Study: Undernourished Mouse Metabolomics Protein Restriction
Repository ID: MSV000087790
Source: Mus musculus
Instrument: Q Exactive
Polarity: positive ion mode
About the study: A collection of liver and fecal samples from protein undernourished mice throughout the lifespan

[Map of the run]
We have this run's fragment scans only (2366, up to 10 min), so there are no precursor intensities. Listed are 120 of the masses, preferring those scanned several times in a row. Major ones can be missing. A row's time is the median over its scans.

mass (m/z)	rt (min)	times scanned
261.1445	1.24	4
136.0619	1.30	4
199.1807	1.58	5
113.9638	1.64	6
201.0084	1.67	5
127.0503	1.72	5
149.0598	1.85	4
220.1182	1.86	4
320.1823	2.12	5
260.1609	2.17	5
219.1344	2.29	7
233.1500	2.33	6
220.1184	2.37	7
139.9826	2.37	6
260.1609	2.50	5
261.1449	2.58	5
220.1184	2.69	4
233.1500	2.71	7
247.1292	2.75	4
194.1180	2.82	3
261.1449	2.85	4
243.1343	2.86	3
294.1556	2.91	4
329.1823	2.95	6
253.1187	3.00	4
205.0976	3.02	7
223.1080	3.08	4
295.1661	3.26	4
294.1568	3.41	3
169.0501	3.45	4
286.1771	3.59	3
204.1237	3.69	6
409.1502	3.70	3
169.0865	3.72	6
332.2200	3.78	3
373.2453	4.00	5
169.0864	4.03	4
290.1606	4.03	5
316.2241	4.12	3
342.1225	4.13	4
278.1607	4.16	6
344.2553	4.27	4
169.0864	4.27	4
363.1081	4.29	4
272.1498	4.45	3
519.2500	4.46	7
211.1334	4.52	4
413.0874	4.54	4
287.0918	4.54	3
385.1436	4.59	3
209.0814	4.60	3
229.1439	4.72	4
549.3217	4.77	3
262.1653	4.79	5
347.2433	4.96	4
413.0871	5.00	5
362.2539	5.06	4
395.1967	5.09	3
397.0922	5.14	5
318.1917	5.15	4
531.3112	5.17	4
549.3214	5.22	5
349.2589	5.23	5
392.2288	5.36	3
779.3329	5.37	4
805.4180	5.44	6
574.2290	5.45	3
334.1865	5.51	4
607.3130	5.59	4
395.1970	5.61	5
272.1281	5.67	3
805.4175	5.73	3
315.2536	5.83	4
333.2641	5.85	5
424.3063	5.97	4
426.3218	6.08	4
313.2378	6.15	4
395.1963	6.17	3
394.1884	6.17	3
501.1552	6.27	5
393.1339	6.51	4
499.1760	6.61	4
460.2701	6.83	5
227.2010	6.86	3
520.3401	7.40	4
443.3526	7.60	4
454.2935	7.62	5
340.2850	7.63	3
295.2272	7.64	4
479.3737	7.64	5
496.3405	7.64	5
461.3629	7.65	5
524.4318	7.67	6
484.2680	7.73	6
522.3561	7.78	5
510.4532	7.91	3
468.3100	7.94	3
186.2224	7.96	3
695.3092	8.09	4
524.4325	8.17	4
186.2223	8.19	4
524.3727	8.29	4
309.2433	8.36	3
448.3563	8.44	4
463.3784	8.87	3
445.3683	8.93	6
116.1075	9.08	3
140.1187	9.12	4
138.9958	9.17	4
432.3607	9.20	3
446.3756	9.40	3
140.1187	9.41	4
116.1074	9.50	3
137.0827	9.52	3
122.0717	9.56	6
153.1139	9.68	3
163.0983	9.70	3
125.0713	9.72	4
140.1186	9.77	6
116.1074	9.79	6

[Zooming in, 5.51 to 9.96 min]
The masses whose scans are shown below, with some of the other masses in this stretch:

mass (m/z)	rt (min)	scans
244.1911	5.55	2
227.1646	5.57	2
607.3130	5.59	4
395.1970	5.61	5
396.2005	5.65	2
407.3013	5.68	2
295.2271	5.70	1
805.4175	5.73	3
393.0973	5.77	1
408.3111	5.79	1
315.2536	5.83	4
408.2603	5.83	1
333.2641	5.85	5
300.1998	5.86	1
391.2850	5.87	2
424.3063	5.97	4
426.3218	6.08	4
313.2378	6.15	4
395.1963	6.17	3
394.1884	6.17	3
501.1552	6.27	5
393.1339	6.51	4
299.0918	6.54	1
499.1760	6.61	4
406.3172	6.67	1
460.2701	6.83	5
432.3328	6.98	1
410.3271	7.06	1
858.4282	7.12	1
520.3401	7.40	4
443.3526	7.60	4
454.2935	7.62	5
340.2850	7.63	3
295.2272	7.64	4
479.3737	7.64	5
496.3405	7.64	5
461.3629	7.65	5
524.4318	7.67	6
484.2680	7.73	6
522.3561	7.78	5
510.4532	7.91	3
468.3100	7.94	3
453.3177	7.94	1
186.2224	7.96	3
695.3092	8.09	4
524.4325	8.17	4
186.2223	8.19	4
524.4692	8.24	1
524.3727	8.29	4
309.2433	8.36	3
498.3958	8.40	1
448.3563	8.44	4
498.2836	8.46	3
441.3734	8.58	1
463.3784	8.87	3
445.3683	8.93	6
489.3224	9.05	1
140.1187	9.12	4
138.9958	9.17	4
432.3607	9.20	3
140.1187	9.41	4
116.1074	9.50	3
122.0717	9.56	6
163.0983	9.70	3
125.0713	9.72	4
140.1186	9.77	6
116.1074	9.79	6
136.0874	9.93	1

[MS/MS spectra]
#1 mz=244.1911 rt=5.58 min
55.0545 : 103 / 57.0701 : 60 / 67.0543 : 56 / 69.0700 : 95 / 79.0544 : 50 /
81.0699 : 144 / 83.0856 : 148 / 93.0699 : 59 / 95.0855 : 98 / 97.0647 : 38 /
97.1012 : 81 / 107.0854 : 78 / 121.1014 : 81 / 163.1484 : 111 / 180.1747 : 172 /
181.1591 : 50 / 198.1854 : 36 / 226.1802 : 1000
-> Likely formula C13H25NO3 ([M+H]+, ion C13H26NO3+). (p = 0.98).
Structure candidates for C13H25NO3 [M+H]+, most likely first:
  13-amino-13-oxotridecanoic acid, NC(=O)CCCCCCCCCCCC(=O)O (in silico): 0.21
  none of these: 0.79

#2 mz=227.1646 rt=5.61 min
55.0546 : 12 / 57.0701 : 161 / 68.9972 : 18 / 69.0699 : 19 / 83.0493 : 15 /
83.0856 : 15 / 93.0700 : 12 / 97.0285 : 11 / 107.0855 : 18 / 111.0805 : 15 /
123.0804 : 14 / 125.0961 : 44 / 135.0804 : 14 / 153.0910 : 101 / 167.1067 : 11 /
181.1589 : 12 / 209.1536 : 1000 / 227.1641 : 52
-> Composition C13H23O3+; not identified further. (p = 1.00)

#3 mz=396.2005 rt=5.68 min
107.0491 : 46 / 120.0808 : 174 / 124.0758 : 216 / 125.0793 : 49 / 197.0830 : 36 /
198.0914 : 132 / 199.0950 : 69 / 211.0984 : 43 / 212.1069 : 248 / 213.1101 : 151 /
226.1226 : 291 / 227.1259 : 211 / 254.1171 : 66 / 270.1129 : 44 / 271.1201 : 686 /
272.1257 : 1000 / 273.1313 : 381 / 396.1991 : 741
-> Ion formula probably C23H27N2O4+. The selected precursor is its M+1 isotope peak. (p = 0.55)

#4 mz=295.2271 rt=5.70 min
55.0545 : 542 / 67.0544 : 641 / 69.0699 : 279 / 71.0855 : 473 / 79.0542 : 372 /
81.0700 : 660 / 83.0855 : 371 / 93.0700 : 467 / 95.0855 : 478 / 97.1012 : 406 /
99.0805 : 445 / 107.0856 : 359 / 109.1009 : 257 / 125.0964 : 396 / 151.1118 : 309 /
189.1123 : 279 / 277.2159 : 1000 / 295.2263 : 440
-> Composition C18H31O3+; not identified further. (p = 1.00)

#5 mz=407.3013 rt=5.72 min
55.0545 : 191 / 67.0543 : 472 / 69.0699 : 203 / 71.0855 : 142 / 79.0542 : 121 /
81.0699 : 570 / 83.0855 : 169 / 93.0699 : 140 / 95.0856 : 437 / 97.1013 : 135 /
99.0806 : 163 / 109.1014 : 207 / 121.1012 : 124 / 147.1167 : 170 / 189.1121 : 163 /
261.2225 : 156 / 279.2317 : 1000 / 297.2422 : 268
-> Ion formula probably C21H43O7+. This scan alone may not settle the call. (p = 0.74)

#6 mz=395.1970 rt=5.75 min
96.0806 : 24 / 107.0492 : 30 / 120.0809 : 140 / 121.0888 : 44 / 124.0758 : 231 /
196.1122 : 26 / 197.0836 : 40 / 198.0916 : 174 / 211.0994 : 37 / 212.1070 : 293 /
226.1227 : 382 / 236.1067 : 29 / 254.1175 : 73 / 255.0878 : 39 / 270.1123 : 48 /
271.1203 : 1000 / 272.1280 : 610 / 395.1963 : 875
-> Likely formula C23H26N2O4 ([M+H]+, ion C23H27N2O4+). This scan alone may not settle the call. (p = 0.72)

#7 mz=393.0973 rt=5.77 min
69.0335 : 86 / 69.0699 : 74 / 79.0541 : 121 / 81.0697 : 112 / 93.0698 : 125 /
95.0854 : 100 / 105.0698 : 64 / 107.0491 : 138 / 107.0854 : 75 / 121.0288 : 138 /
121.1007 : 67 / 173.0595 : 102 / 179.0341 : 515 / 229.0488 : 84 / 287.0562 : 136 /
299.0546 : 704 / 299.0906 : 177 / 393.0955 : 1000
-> Likely formula C22H16O7 ([M+H]+, ion C22H17O7+). (p = 0.75).
Structure candidates for C22H16O7 [M+H]+, most likely first:
  8-C-p-Hydroxybenzylkaempferol, O=c1c(O)c(-c2ccc(O)cc2)oc2c(Cc3ccc(O)cc3)c(O)cc(O)c12: 0.16
  none of these: 0.84

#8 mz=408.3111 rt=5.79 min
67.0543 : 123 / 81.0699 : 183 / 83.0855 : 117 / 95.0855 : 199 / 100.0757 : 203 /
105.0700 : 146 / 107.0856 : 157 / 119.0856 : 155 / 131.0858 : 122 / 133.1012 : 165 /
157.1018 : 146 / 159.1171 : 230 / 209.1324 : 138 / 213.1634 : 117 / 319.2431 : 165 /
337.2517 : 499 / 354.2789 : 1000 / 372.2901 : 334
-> Composition C24H42NO4+; not identified further. (p = 0.99) Class: Steroids and steroid derivatives.

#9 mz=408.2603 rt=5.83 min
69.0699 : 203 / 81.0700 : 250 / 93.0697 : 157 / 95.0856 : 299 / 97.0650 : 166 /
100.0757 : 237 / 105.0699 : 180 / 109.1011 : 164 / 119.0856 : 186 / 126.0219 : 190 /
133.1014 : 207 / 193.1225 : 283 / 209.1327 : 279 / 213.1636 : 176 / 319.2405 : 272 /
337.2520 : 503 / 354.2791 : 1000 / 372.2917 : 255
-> Ion formula probably C19H38NO8+. Another ion of the same compound would help confirm this. (p = 0.79)

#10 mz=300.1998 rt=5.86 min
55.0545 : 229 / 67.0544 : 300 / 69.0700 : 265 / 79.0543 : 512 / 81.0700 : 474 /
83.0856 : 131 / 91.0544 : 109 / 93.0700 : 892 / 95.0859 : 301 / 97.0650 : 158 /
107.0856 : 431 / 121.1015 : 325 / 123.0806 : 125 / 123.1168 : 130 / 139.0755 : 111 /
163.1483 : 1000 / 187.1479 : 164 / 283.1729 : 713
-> Composition C16H30NO2S+; not identified further. (p = 0.93)

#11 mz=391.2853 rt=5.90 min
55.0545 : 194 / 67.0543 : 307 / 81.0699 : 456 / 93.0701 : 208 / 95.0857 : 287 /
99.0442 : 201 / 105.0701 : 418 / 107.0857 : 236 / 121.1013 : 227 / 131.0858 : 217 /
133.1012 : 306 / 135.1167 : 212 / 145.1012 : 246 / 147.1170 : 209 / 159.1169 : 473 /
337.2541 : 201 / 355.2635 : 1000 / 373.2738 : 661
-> Likely formula C24H38O4 ([M+H]+, ion C24H39O4+). (p = 0.79).
Structure candidates for C24H38O4 [M+H]+, most likely first:
  CC(CCC(=O)O)C1CCC2C3CC(=O)C4CC(O)CCC4(C)C3CCC12C: 0.09
  3beta,7beta-Dihydroxychol-5-en-24-oic Acid, CC(CCC(=O)O)C1CCC2C3C(O)C=C4CC(O)CCC4(C)C3CCC12C: 0.05
  none of these: 0.86

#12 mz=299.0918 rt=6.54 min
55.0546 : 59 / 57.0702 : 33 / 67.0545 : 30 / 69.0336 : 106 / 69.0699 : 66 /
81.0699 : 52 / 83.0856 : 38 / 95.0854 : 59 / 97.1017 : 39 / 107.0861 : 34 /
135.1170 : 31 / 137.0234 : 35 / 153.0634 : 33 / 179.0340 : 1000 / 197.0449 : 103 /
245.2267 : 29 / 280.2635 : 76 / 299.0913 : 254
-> Likely formula C17H14O5 ([M+H]+, ion C17H15O5+). (p = 0.71)

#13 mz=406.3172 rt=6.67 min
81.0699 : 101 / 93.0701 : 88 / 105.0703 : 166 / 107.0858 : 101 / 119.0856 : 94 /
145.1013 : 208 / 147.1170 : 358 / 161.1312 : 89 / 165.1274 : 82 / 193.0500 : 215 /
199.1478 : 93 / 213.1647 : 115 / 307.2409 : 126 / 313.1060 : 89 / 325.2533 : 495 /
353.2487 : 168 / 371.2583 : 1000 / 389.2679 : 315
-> Small ions: 147.1170 C11H15+, 145.1013 C11H13+, 107.0858 C8H11+, 105.0703 C8H9+, 81.0699 C6H9+.

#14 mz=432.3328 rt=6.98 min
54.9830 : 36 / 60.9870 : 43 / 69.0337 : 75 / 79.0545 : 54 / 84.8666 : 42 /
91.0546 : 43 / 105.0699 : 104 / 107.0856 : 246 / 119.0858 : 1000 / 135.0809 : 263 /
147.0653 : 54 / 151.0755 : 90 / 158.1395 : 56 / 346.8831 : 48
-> Small ions: 135.0809 C9H11O+, 119.0858 C9H11+, 107.0856 C8H11+, 105.0699 C8H9+, 69.0337 C4H5O+. Tentative formulas, best first: C23H46NO6+ 0.86.

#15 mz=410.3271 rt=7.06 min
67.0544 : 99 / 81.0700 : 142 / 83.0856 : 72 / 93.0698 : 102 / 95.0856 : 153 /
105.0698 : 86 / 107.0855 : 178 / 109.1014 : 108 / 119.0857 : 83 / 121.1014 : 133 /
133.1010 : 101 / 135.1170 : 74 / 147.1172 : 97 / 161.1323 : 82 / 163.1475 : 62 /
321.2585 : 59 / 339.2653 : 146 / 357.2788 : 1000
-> [M+NH4]+ of C24H40O4; probably Deoxycholic acid, CC(CCC(=O)O)C1CCC2C3CCC4CC(O)CCC4(C)C3CC(O)C12C or a near isomer. (p = 0.81). Class: Steroids and steroid derivatives.
Structure candidates for C24H40O4 [M+NH4]+, most likely first:
  Deoxycholic acid, CC(CCC(=O)O)C1CCC2C3CCC4CC(O)CCC4(C)C3CC(O)C12C: 0.39
  Hyodeoxycholic acid, CC(CCC(=O)O)C1CCC2C3CC(O)C4CC(O)CCC4(C)C3CCC12C: 0.08
  ChenoDeoxyCholic acid, CC(CCC(=O)O)C1CCC2C3C(O)CC4CC(O)CCC4(C)C3CCC12C: 0.08
  CC(CCC(=O)O)C1CCC2C3CCC4CC(O)CCC4(C)C3C(O)CC12C: 0.04
  11beta,12beta-Dihydroxy-5beta-cholan-24-oic Acid, CC(CCC(=O)O)C1CCC2C3CCC4CCCCC4(C)C3C(O)C(O)C12C: 0.04
  none of these: 0.37

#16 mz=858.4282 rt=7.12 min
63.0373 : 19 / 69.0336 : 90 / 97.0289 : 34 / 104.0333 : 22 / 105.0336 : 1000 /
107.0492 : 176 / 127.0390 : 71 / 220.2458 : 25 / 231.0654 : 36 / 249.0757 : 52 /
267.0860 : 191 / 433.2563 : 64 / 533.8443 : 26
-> Small ions: 127.0390 C6H7O3+, 107.0492 C7H7O+, 69.0336 C4H5O+.

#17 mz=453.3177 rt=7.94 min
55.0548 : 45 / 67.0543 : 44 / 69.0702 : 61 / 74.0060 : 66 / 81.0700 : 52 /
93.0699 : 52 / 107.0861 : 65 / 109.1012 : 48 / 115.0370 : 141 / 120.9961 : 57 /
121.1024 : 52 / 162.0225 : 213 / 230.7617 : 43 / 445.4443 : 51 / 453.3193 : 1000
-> A weak lead: LPE O-17:1, C22H46NO6P, [M+H]+. The selected precursor is its M+1 isotope peak. (p = 0.63)

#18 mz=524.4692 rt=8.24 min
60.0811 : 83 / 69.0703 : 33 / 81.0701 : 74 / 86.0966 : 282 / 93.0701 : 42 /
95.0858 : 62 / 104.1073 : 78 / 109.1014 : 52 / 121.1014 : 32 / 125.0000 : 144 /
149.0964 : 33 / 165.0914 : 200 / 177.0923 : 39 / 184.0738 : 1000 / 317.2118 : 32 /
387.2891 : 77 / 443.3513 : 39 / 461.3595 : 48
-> Small ions: 165.0914 C10H13O2+, 104.1073 C5H14NO+, 86.0966 C5H12N+, 81.0701 C6H9+, 60.0811 C3H10N+. Tentative formulas, best first: C32H62NO4+ 0.58.

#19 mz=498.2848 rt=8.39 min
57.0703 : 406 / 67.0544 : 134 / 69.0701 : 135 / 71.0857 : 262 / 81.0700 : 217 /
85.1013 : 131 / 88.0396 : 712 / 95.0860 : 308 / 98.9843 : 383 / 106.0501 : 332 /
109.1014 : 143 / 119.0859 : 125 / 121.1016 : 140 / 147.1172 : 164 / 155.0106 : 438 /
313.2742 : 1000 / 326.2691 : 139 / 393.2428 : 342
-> A weak lead: LPS 16:0, C22H44NO9P, [M+H]+. (p = 0.60)

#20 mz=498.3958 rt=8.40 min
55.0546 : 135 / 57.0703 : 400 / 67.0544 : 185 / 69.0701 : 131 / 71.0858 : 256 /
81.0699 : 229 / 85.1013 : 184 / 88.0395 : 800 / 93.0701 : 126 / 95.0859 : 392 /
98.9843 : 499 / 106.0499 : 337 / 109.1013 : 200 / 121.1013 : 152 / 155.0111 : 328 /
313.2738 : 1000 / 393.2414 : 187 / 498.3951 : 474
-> Ion formula probably C32H52NO3+. Another ion of the same compound would help confirm this. (p = 0.79)

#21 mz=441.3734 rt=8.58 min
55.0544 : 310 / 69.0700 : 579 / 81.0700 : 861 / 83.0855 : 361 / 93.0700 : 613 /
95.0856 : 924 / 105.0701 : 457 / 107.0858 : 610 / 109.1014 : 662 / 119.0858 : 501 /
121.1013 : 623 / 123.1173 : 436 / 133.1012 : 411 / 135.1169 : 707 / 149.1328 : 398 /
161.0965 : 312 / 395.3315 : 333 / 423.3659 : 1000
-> Losses from the precursor: C2H6O to 395.3315. Likely formula C30H48O2 ([M+H]+, ion C30H49O2+). (p = 0.84) Class: Prenol lipids.

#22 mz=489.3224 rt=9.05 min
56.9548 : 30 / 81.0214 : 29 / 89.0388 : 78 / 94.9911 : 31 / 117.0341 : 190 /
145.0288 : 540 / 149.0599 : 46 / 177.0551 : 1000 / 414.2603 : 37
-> Ion formula probably C29H45O6+. (p = 0.72)

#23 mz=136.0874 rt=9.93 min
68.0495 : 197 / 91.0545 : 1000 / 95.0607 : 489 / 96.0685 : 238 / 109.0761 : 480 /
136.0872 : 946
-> Losses from the precursor: HCN to 109.0761. Composition C7H10N3+; not identified further. (p = 1.00)

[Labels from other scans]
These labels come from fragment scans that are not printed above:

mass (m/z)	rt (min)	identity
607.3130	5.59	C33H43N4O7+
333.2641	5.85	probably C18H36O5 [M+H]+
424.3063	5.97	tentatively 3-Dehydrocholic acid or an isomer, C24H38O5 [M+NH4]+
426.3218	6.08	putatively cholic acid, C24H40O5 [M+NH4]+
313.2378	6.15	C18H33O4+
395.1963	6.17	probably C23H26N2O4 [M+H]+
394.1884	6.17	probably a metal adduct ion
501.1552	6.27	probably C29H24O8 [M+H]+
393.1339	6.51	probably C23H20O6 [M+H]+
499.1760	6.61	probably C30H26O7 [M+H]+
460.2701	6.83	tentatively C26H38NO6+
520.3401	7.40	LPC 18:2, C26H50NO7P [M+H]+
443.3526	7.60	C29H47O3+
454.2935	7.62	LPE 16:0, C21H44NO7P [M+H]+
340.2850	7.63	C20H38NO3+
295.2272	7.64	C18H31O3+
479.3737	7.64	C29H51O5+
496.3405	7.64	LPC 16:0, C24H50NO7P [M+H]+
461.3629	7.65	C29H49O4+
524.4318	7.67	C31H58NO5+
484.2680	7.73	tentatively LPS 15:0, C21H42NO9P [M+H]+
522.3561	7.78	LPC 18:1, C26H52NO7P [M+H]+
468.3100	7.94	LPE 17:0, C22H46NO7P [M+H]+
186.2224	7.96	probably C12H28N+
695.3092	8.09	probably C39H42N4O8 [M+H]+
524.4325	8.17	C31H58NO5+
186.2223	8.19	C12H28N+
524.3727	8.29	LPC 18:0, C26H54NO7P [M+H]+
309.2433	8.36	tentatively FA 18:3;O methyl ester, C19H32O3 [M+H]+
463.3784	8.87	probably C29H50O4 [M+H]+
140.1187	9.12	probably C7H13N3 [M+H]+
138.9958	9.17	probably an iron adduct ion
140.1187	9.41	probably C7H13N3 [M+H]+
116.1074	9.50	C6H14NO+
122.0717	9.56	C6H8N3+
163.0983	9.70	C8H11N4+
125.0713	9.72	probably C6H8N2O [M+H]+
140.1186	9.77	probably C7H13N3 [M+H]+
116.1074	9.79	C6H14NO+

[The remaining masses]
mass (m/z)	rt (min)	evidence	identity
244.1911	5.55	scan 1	probably C13H25NO3 [M+H]+
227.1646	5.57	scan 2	C13H23O3+
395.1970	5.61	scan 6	probably C23H26N2O4 [M+H]+
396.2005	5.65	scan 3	perhaps an isotope peak of C23H27N2O4+
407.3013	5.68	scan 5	tentatively C21H43O7+
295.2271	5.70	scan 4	C18H31O3+
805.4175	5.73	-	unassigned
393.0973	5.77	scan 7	probably C22H16O7 [M+H]+
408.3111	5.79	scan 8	C24H42NO4+
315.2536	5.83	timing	probably [M+H-H2O]+ of the molecule that gives 333.2641 (C18H36O5)
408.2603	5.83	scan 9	tentatively C19H38NO8+
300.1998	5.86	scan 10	C16H30NO2S+
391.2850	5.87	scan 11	probably C24H38O4 [M+H]+
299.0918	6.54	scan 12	probably C17H14O5 [M+H]+
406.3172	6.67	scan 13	unassigned
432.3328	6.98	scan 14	unassigned
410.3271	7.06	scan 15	likely Deoxycholic acid or an isomer, C24H40O4 [M+NH4]+
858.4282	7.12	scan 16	unassigned
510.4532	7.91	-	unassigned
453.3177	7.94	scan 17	perhaps an isotope peak of C22H47NO6P+
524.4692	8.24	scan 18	unassigned
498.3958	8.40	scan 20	tentatively C32H52NO3+
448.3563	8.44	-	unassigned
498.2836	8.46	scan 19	tentatively LPS 16:0, C22H44NO9P [M+H]+
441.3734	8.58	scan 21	probably C30H48O2 [M+H]+
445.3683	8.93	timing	probably [M+H-H2O]+ of the molecule that gives 463.3784 (C29H50O4)
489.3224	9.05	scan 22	tentatively C29H45O6+
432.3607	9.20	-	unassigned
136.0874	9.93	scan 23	C7H10N3+

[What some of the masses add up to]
- At 5.85 min, 2 masses probably come from one molecule, C18H36O5: 333.2641 [M+H]+ and 315.2536 [M+H-H2O]+.
- At 8.87 min, 2 masses probably come from one molecule, C29H50O4: 463.3784 [M+H]+ and 445.3683 [M+H-H2O]+.